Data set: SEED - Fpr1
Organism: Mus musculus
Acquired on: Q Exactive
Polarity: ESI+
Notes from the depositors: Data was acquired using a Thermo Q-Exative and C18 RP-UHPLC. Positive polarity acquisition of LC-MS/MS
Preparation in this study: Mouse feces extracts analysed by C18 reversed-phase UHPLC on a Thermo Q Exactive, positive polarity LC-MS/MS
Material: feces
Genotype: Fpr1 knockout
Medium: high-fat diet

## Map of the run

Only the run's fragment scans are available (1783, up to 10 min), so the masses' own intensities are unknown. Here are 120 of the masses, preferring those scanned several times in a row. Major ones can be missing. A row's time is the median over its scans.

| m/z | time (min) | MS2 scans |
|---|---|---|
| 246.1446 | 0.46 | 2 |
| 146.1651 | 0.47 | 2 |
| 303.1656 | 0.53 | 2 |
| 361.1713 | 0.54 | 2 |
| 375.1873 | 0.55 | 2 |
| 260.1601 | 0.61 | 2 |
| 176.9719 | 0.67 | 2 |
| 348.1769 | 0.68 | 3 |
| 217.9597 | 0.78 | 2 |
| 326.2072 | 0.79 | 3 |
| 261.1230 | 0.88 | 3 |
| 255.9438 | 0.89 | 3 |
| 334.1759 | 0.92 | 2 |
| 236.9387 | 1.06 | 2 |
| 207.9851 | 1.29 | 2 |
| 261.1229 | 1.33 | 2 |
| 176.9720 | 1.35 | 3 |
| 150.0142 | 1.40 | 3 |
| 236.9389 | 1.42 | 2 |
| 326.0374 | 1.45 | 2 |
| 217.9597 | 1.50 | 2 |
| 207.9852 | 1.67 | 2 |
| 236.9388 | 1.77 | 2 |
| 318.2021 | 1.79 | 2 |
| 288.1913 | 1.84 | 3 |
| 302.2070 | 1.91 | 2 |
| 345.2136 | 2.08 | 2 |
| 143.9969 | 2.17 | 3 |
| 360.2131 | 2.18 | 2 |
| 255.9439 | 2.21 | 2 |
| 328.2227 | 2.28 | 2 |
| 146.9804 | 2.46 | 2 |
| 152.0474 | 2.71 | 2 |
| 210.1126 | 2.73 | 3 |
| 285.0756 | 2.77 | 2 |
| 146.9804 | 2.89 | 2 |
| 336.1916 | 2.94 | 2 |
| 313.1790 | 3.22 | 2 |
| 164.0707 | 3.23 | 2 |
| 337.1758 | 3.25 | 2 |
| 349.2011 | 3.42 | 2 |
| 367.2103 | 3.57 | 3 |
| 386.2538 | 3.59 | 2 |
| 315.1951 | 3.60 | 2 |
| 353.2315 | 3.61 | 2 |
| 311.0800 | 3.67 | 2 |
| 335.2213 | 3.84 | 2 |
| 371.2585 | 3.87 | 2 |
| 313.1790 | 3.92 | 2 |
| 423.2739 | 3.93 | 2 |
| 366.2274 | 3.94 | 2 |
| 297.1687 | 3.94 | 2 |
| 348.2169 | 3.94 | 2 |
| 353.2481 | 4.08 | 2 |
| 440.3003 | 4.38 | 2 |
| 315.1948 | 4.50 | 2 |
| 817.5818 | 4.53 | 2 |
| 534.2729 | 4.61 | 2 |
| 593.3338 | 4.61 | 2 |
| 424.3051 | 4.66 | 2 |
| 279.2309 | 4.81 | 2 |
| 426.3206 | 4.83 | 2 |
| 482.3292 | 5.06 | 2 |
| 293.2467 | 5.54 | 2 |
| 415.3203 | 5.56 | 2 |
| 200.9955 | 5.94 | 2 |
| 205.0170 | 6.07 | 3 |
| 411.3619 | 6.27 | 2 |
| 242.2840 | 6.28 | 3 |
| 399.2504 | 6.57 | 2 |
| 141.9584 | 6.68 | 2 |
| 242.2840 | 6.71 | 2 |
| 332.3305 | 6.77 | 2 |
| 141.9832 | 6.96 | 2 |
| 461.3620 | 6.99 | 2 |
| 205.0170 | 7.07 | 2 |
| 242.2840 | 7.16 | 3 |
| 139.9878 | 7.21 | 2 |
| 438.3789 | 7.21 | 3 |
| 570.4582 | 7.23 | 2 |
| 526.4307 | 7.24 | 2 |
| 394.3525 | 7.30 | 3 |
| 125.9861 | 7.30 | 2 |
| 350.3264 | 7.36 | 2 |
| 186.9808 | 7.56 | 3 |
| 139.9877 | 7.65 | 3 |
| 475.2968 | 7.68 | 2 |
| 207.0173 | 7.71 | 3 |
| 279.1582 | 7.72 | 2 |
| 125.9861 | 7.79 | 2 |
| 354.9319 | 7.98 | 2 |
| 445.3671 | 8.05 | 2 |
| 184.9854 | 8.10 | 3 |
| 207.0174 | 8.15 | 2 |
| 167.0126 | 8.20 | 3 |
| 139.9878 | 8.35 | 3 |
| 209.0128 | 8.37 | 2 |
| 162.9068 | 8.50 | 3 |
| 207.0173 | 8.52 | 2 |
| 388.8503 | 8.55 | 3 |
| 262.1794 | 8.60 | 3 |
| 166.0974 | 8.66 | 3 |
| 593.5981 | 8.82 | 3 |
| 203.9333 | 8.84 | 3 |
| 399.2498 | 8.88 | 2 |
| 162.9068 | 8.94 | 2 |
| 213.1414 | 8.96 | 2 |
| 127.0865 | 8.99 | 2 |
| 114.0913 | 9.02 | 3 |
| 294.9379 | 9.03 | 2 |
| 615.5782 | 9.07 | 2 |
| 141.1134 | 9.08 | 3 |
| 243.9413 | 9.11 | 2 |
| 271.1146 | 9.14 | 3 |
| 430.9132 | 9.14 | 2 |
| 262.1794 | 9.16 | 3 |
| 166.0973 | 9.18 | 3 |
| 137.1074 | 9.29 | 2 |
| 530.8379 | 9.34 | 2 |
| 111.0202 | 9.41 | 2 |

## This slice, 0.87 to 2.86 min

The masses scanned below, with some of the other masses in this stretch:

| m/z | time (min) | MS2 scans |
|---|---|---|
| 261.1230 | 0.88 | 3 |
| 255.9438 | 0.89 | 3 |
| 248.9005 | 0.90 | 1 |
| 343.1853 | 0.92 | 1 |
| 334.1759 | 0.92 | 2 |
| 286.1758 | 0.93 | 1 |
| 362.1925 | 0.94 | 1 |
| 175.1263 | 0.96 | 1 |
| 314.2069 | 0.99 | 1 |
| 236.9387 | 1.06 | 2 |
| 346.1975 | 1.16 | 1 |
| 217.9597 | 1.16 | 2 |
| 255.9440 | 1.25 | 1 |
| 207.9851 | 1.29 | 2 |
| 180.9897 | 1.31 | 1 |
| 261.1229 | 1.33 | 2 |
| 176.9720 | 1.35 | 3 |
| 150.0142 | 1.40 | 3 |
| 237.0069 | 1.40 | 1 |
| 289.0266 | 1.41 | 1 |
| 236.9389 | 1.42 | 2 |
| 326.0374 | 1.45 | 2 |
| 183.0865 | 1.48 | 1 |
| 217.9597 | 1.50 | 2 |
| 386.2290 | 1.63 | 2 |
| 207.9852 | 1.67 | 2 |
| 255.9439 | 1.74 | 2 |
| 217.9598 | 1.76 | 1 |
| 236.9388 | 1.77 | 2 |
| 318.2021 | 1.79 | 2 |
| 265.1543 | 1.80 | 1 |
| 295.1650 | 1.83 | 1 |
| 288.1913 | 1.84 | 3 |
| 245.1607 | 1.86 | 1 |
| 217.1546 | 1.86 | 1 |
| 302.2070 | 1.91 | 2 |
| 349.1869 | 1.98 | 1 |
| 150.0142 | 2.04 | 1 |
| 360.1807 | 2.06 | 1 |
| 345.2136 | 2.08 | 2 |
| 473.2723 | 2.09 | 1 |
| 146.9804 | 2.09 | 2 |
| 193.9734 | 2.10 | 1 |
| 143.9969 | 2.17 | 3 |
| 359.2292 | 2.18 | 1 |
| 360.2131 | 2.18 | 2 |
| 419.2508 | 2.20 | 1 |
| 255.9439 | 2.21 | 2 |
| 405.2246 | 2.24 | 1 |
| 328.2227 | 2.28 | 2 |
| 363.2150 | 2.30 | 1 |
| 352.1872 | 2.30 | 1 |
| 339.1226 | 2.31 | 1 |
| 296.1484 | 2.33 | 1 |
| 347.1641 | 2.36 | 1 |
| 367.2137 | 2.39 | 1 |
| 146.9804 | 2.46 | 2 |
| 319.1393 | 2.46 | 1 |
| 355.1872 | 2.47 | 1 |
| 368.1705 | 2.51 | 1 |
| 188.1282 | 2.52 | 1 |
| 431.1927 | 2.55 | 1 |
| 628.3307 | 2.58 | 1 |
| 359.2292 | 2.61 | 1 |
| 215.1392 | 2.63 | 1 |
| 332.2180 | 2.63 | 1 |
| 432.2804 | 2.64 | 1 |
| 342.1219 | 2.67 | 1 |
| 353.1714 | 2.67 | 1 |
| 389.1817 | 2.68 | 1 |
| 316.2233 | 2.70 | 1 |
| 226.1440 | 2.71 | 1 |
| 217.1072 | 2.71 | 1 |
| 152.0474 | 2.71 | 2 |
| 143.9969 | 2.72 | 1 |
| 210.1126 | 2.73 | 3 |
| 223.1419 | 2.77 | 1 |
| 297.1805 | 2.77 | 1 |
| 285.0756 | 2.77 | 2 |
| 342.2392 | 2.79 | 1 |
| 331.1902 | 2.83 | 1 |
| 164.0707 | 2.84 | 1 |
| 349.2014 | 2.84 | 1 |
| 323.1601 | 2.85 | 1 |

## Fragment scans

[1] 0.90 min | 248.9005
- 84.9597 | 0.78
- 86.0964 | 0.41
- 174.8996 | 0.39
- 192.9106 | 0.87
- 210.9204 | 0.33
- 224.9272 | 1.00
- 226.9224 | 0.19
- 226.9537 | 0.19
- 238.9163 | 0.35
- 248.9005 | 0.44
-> Likely inorganic or metal-containing ion.

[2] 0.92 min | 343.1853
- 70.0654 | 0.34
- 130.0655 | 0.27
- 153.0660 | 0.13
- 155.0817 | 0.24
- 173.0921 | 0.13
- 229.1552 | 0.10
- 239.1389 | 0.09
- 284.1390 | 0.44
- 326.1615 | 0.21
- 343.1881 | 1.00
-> [M+H]+ of C17H22N6O2; a weak lead is NC(N)=NCCCC1NC(=O)C(Cc2c[nH]c3ccccc23)NC1=O or something close to it.
Fragment ions:
343.1881 C17H23N6O2+ precursor
326.1615 C17H20N5O2+ (loss of NH3)
284.1390 C16H18N3O2+ (loss of CH5N3)
239.1389 C10H17N5O2+•
155.0817 C7H11N2O2+
153.0660 C7H9N2O2+
130.0655 C9H8N+
70.0654 C4H8N+

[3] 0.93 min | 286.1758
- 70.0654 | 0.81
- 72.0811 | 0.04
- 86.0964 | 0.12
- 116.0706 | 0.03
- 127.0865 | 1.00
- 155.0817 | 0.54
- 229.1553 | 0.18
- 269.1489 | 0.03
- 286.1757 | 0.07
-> Level 3: related to the [M+H]+ ion of diprotin A, CCC(C)C(N)C(=O)N1CCCC1C(=O)NC(C(=O)O)C(C)CC, with -C4H8 (-56.0626 Da). That gives C13H23N3O4 ([M+H]+). The formula is firmer than the structure.
Fragment ions:
286.1757 C13H24N3O4+ precursor
229.1553 C11H21N2O3+ (loss of C2H3NO)
155.0817 C7H11N2O2+
127.0865 C6H11N2O+
116.0706 C5H10NO2+
86.0964 C5H12N+
72.0811 C4H10N+
70.0654 C4H8N+

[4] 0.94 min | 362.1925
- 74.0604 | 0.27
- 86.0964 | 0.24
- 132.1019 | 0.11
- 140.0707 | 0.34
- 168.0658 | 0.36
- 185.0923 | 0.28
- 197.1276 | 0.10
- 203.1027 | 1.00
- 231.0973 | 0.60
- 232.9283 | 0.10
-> C15H28N3O7+; most likely C15H27N3O7 as [M+H]+. No structure assigned.
Ranked candidates for C15H27N3O7 [M+H]+:
Thr-Glu-Leu, CC(C)CC(NC(=O)C(CCC(=O)O)NC(=O)C(N)C(C)O)C(=O)O 0.07
Thr-Glu-Ile, CCC(C)C(NC(=O)C(CCC(=O)O)NC(=O)C(N)C(C)O)C(=O)O 0.04
none of these 0.89
Fragment ions:
231.0973 C9H15N2O5+
203.1027 C8H15N2O4+
197.1276 C10H17N2O2+
185.0923 C8H13N2O3+
168.0658 C8H10NO3+
140.0707 C7H10NO2+
132.1019 C6H14NO2+
86.0964 C5H12N+
74.0604 C3H8NO+

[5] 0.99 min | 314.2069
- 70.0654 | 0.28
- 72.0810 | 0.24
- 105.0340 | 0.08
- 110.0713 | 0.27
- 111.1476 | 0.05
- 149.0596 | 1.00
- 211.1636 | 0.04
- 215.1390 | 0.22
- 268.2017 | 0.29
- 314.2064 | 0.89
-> Ion formula probably C15H28N3O4+.
Fragment ions:
314.2064 C15H28N3O4+ precursor
268.2017 C14H26N3O2+ (loss of CH2O2)
215.1390 C10H19N2O3+ (loss of C5H9NO)
149.0596 C9H9O2+
110.0713 C5H8N3+
105.0340 C7H5O+
72.0810 C4H10N+
70.0654 C4H8N+

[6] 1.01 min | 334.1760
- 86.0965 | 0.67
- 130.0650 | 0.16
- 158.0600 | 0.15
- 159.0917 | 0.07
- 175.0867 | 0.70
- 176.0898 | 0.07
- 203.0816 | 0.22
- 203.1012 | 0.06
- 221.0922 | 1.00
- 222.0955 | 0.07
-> C17H24N3O4+; most likely C17H23N3O4 as [M+H]+. No structure assigned.
Ranked candidates for C17H23N3O4 [M+H]+:
CC(C)CC(N)C(=O)NC(CC1C(=O)Nc2ccccc21)C(=O)O (in silico) 0.11
none of these 0.89
Fragment ions:
221.0922 C11H13N2O3+
203.0816 C11H11N2O2+
175.0867 C10H11N2O+
159.0917 C10H11N2+
158.0600 C10H8NO+
130.0650 C9H8N+
86.0965 C5H12N+

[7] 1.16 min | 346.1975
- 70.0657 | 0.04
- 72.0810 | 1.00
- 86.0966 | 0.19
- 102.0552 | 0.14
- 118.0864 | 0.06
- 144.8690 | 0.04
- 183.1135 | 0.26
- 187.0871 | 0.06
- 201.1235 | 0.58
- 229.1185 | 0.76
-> C15H28N3O6+; most likely C15H27N3O6 as [M+H]+. No structure assigned.
Ranked candidates for C15H27N3O6 [M+H]+:
Val-Glu-Val, CC(C)C(N)C(=O)NC(CCC(=O)O)C(=O)NC(C(=O)O)C(C)C 0.28
Glu-Val-Val, CC(C)C(NC(=O)C(NC(=O)C(N)CCC(=O)O)C(C)C)C(=O)O 0.10
none of these 0.62
Fragment ions:
229.1185 C10H17N2O4+
201.1235 C9H17N2O3+
187.0871 C11H11N2O+
183.1135 C9H15N2O2+
118.0864 C5H12NO2+
102.0552 C4H8NO2+
86.0966 C5H12N+
72.0810 C4H10N+

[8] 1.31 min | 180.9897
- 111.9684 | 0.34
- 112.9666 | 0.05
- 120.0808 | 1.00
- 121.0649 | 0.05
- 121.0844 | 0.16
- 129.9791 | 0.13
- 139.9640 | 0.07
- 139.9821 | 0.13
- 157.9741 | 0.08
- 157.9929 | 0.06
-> Likely inorganic or metal-containing ion.

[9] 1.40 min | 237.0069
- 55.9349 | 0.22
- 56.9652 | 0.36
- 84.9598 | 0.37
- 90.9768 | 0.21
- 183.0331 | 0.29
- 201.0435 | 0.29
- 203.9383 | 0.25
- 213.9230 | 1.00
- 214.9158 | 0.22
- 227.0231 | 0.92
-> Likely inorganic or metal-containing ion.

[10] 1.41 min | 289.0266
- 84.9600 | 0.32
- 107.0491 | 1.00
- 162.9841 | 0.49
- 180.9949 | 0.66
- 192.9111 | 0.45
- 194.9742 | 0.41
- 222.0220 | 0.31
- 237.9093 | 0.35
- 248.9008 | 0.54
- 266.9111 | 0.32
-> Likely inorganic or metal-containing ion.

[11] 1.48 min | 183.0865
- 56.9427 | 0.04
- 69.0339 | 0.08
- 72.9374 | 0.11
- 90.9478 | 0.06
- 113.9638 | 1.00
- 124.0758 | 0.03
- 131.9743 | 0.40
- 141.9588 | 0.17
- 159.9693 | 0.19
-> Composition C6H15O6+; not identified further. Much of the strong signal is not assigned to this ion.

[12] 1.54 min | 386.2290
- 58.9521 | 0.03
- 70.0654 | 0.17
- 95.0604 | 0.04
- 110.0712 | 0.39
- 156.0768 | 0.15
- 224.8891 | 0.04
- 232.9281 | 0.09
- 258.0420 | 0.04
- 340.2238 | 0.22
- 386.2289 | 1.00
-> Ion formula probably C18H32N3O6+.
Fragment ions:
386.2289 C18H32N3O6+ precursor
340.2238 C17H30N3O4+ (loss of CH2O2)
156.0768 C6H10N3O2+
110.0712 C5H8N3+
95.0604 C5H7N2+
70.0654 C4H8N+

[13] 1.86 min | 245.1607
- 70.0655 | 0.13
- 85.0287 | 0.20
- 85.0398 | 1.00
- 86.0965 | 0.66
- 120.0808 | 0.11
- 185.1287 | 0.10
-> Ion formula probably C10H21N4O3+. This spectrum alone may not be enough to confirm it.
Ranked candidates for C10H20N4O3 [M+H]+:
C4:0 N-Acyl Arginine, CCCC(=O)NC(CCCNC(=N)N)C(=O)O (in silico) 0.10
none of these 0.90
Fragment ions:
185.1287 C9H17N2O2+ (loss of CH4N2O)
120.0808 C8H10N+
86.0965 C5H12N+
85.0398 C3H5N2O+
85.0287 C4H5O2+
70.0655 C4H8N+

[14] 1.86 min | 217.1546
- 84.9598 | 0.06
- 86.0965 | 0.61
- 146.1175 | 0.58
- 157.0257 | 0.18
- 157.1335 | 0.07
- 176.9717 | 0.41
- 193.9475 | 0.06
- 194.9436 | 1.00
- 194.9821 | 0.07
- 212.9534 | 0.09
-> C10H21N2O3+; most likely C10H20N2O3 as [M+H]+. No structure assigned. Much of the strong signal is not assigned to this ion.

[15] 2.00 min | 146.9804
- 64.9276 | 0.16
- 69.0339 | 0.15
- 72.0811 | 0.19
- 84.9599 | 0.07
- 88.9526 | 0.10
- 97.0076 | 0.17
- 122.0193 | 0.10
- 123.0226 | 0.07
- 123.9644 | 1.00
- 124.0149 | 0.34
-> No formula scored well. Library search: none.

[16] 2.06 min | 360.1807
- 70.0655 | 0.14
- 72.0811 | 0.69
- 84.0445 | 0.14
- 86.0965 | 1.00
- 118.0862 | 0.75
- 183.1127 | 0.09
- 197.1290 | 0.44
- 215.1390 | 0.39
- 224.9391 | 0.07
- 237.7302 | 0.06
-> Small ions: 118.0862 C5H12NO2+, 86.0965 C5H12N+, 84.0445 C4H6NO+, 72.0811 C4H10N+, 70.0655 C4H8N+. No formula scored well. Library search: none.

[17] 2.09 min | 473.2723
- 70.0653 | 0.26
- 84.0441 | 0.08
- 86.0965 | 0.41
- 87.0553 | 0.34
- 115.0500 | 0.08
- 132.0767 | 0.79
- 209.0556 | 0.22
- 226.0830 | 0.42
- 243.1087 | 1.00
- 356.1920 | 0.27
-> Small ions: 115.0500 C4H7N2O2+, 87.0553 C3H7N2O+, 86.0965 C5H12N+, 84.0441 C4H6NO+, 70.0653 C4H8N+. No formula scored well. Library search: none.

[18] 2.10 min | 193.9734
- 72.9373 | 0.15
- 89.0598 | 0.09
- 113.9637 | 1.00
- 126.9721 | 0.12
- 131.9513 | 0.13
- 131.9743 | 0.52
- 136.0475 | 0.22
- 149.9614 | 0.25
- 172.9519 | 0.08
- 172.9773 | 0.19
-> Likely inorganic or metal-containing ion.

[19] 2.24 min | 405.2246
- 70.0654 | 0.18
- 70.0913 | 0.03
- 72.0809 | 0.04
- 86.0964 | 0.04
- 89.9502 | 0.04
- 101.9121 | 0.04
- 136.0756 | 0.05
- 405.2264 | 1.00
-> Small ions: 86.0964 C5H12N+, 72.0809 C4H10N+, 70.0654 C4H8N+. No formula scored well. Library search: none.

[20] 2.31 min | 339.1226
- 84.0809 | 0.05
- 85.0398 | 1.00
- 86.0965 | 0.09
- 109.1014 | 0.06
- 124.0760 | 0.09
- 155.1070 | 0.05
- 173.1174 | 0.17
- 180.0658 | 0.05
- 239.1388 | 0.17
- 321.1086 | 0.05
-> Small ions: 173.1174 C9H17O3+, 124.0760 C7H10NO+, 109.1014 C8H13+, 86.0965 C5H12N+, 85.0398 C3H5N2O+. Formula candidates: C12H23N2O7S+, score 0.33. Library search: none.

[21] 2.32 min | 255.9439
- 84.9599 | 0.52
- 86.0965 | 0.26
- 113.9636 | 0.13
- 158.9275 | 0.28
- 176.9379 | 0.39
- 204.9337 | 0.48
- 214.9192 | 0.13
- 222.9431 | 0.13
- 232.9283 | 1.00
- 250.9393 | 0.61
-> Likely inorganic or metal-containing ion.

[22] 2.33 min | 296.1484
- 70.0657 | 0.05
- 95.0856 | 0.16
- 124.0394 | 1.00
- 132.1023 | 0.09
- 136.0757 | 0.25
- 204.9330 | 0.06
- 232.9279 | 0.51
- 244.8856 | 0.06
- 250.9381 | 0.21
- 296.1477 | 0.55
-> Small ions: 136.0757 C8H10NO+, 132.1023 C6H14NO2+, 124.0394 C6H6NO2+, 95.0856 C7H11+, 70.0657 C4H8N+. No formula scored well. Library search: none.

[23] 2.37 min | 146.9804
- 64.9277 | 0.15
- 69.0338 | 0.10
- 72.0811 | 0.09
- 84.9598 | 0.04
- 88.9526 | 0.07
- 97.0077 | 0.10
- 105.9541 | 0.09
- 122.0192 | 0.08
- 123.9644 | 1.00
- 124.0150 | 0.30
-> No formula scored well. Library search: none.

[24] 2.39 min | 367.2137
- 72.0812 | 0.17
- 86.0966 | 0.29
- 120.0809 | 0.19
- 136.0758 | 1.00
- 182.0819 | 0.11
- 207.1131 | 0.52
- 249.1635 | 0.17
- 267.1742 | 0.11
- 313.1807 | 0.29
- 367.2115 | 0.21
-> Small ions: 136.0758 C8H10NO+, 120.0809 C8H10N+, 86.0966 C5H12N+, 72.0812 C4H10N+. No formula scored well. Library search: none.

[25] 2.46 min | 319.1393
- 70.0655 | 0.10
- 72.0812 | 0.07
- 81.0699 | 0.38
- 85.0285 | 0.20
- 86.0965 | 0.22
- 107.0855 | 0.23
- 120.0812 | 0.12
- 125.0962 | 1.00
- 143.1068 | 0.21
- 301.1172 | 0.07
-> Losses from the precursor: C6H8O6 to 143.1068. Small ions: 143.1068 C8H15O2+, 125.0962 C8H13O+, 120.0812 C8H10N+, 107.0855 C8H11+, 86.0965 C5H12N+, 85.0285 C4H5O2+, 81.0699 C6H9+, 72.0812 C4H10N+, 70.0655 C4H8N+. Formula candidates: C15H19N4O4+, score 0.32. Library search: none.

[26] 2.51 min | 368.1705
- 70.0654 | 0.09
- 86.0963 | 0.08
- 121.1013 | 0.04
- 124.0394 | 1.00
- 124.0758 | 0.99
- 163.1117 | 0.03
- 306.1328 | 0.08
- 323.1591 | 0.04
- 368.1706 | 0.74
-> Ion formula probably C18H26NO7+. This ion alone may not settle the call.
Fragment ions:
368.1706 C18H26NO7+ precursor
306.1328 C16H20NO5+ (loss of C2H6O2)
124.0758 C7H10NO+
124.0394 C6H6NO2+
86.0963 C5H12N+
70.0654 C4H8N+

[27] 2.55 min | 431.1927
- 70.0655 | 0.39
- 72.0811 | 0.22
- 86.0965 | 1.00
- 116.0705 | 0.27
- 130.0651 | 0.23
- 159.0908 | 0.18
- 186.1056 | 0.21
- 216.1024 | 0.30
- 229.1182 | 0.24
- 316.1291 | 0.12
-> [M+H]+ of C21H26N4O6; a weak lead is NC(Cc1c[nH]c2ccccc12)C(=O)NC(CCC(=O)O)C(=O)N1CCCC1C(=O)O or something close to it.
Fragment ions:
316.1291 C16H18N3O4+
229.1182 C10H17N2O4+
216.1024 C13H14NO2+
159.0908 C10H11N2+
130.0651 C9H8N+
116.0705 C5H10NO2+
86.0965 C5H12N+
72.0811 C4H10N+
70.0655 C4H8N+

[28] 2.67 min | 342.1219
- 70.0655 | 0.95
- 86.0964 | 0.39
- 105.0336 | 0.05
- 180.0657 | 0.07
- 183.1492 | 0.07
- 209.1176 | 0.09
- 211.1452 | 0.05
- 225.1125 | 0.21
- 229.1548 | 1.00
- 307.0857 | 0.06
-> Ion formula probably C12H24NO8S+.
Fragment ions:
307.0857 C12H19O7S+ (loss of H2O + NH3)
180.0657 C9H10NO3+
105.0336 C7H5O+

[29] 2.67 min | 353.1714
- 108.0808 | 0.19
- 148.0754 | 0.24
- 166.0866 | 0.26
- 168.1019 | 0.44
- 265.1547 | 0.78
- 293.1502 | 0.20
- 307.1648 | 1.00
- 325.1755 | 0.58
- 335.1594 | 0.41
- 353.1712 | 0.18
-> Losses from the precursor: CO to 325.1755, C2H4O2 to 293.1502. Formula candidates: C17H25N2O6+, score 0.81. If right, neutral C17H24N2O6, [M+H]+. Under C17H25N2O6+: peaks explained: 335.1594 C17H23N2O5+, 325.1755 C16H25N2O5+, 307.1648 C16H23N2O4+, 293.1502 C15H21N2O4+, 265.1547 C14H21N2O3+, 168.1019 C9H14NO2+, 166.0866 C9H12NO2+, 148.0754 C9H10NO+, 108.0808 C7H10N+. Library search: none.

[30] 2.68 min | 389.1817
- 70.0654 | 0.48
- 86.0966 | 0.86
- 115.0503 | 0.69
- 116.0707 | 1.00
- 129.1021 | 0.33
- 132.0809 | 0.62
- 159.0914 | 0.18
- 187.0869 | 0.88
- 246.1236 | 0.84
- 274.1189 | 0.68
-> [M+H]+ of C19H24N4O5; probably NC(CO)C(=O)NC(Cc1c[nH]c2ccccc12)C(=O)N1CCCC1C(=O)O or a near isomer.
Fragment ions:
274.1189 C14H16N3O3+
246.1236 C13H16N3O2+
187.0869 C11H11N2O+
159.0914 C10H11N2+
132.0809 C9H10N+
129.1021 C6H13N2O+
116.0707 C5H10NO2+
115.0503 C4H7N2O2+
86.0966 C5H12N+
70.0654 C4H8N+

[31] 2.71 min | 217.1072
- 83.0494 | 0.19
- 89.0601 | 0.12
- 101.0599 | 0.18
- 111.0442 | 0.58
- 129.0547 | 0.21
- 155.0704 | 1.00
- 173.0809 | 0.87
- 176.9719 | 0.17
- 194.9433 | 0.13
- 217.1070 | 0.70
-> [M+H]+ of C10H16O5; best candidate, uncertain: Lactone G (AA-DEG), O=C1CCCCC(=O)OCCOCCO1.
Ranked candidates for C10H16O5 [M+H]+:
Lactone G (AA-DEG), O=C1CCCCC(=O)OCCOCCO1 0.61
none of these 0.39
Fragment ions:
217.1070 C10H17O5+ precursor
173.0809 C8H13O4+ (loss of C2H4O)
155.0704 C8H11O3+ (loss of C2H6O2)
129.0547 C6H9O3+ (loss of C4H8O2)
111.0442 C6H7O2+
101.0599 C5H9O2+
89.0601 C4H9O2+
83.0494 C5H7O+

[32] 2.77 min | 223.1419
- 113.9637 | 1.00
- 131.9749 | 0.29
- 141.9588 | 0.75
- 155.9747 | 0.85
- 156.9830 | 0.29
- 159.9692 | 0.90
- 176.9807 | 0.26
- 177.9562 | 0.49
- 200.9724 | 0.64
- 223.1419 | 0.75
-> Composition C10H20N2NaO2+; not identified further. This ion alone may not settle the call. Much of the strong signal is not assigned to this ion.

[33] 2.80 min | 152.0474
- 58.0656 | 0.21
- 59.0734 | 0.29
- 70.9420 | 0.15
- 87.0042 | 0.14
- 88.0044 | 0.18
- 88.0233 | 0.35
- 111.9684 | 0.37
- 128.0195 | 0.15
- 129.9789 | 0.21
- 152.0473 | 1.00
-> Small ions: 58.0656 C3H8N+. No formula scored well. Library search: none.

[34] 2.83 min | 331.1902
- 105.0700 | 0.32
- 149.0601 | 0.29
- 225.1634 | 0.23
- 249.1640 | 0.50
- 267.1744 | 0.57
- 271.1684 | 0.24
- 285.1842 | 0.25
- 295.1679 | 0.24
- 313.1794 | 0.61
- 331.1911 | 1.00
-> Losses from the precursor: H2O to 313.1794, CH2O2 to 285.1842, C2H4O2 to 271.1684, CH2O2 + H2O to 267.1744. Small ions: 105.0700 C8H9+. No formula scored well. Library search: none.

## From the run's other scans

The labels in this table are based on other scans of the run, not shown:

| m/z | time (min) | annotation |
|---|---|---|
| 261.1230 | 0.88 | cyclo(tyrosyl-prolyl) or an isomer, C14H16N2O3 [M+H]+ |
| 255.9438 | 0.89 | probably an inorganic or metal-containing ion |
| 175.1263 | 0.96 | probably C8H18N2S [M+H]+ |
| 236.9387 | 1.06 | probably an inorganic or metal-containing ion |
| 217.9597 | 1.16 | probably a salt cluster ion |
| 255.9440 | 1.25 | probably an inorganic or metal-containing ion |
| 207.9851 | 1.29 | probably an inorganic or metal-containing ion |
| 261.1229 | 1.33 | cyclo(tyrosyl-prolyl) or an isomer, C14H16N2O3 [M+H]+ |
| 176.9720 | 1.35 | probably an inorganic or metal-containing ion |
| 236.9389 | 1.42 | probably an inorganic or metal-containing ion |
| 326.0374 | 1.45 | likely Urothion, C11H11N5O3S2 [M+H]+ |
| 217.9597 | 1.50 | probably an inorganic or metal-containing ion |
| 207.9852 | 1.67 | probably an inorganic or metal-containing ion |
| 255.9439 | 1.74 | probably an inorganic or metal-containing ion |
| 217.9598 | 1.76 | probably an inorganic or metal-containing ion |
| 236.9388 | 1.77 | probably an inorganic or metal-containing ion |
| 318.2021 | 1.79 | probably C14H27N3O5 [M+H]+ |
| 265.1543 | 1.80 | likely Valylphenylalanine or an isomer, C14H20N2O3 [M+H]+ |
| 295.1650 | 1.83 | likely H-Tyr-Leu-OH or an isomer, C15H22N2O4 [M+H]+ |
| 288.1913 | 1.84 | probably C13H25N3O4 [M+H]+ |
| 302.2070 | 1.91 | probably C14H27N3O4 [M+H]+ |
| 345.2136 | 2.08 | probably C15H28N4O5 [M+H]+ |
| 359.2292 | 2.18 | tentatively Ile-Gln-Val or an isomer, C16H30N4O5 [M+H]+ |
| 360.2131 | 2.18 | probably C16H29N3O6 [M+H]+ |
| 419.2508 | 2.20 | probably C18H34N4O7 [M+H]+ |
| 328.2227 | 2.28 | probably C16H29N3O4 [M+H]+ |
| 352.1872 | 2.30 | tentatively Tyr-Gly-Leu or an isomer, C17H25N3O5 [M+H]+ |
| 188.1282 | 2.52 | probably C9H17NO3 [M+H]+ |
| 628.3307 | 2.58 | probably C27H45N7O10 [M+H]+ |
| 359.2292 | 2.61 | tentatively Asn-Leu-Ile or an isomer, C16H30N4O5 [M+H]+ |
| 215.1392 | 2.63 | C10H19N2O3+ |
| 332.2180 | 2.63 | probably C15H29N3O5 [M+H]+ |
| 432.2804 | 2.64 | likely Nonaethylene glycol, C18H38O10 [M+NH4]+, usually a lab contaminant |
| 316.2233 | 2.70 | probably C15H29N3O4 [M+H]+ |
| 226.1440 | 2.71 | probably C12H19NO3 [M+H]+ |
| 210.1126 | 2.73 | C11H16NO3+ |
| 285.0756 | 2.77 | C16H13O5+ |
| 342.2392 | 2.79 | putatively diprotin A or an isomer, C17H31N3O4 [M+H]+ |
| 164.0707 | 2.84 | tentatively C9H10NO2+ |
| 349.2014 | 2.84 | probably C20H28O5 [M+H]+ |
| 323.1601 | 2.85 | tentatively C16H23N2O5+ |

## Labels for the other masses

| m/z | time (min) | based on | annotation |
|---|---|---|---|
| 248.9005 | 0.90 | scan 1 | probably an inorganic or metal-containing ion |
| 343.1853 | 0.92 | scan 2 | tentatively NC(N)=NCCCC1NC(=O)C(Cc2c[nH]c3ccccc23)NC1=O or an isomer, C17H22N6O2 [M+H]+ |
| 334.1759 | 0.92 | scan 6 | probably C17H23N3O4 [M+H]+ |
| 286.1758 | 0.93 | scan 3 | probably C13H23N3O4 [M+H]+ |
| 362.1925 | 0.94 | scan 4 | probably C15H27N3O7 [M+H]+ |
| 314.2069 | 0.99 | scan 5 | tentatively C15H28N3O4+ |
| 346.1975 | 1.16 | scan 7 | probably C15H27N3O6 [M+H]+ |
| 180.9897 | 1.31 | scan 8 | probably an inorganic or metal-containing ion |
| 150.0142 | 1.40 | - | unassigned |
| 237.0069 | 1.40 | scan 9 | probably an inorganic or metal-containing ion |
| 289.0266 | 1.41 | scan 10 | probably an inorganic or metal-containing ion |
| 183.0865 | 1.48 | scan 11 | probably C6H15O6+ (the spectrum may be mixed) |
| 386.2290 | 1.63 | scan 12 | tentatively C18H32N3O6+ |
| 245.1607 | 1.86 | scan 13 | tentatively C10H21N4O3+ |
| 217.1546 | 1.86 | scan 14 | probably C10H20N2O3 [M+H]+ (the spectrum may be mixed) |
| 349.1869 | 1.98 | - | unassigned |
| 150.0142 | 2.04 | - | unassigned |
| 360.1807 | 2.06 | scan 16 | unassigned |
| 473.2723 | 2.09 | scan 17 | unassigned |
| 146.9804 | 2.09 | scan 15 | unassigned |
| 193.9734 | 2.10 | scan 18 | probably an inorganic or metal-containing ion |
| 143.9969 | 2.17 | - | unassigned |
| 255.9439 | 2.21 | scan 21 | probably an inorganic or metal-containing ion |
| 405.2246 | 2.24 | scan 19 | unassigned |
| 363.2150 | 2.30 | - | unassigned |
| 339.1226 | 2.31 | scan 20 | unassigned |
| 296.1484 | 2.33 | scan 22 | unassigned |
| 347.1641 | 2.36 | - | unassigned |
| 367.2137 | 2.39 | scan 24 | unassigned |
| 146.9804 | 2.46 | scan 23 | unassigned |
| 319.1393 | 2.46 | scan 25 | unassigned |
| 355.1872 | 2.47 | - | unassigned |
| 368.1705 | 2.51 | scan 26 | tentatively C18H26NO7+ |
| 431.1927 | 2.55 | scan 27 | tentatively NC(Cc1c[nH]c2ccccc12)C(=O)NC(CCC(=O)O)C(=O)N1CCCC1C(=O)O or an isomer, C21H26N4O6 [M+H]+ |
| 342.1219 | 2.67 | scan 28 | tentatively C12H24NO8S+ |
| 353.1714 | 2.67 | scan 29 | unassigned |
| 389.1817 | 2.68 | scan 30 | likely NC(CO)C(=O)NC(Cc1c[nH]c2ccccc12)C(=O)N1CCCC1C(=O)O or an isomer, C19H24N4O5 [M+H]+ |
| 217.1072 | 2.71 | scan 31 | tentatively Lactone G (AA-DEG), C10H16O5 [M+H]+, usually a lab contaminant |
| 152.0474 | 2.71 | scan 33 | unassigned |
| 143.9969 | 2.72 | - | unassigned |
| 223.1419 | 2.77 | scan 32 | probably C10H20N2NaO2+ (the spectrum may be mixed) |
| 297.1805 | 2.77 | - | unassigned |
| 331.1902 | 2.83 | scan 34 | unassigned |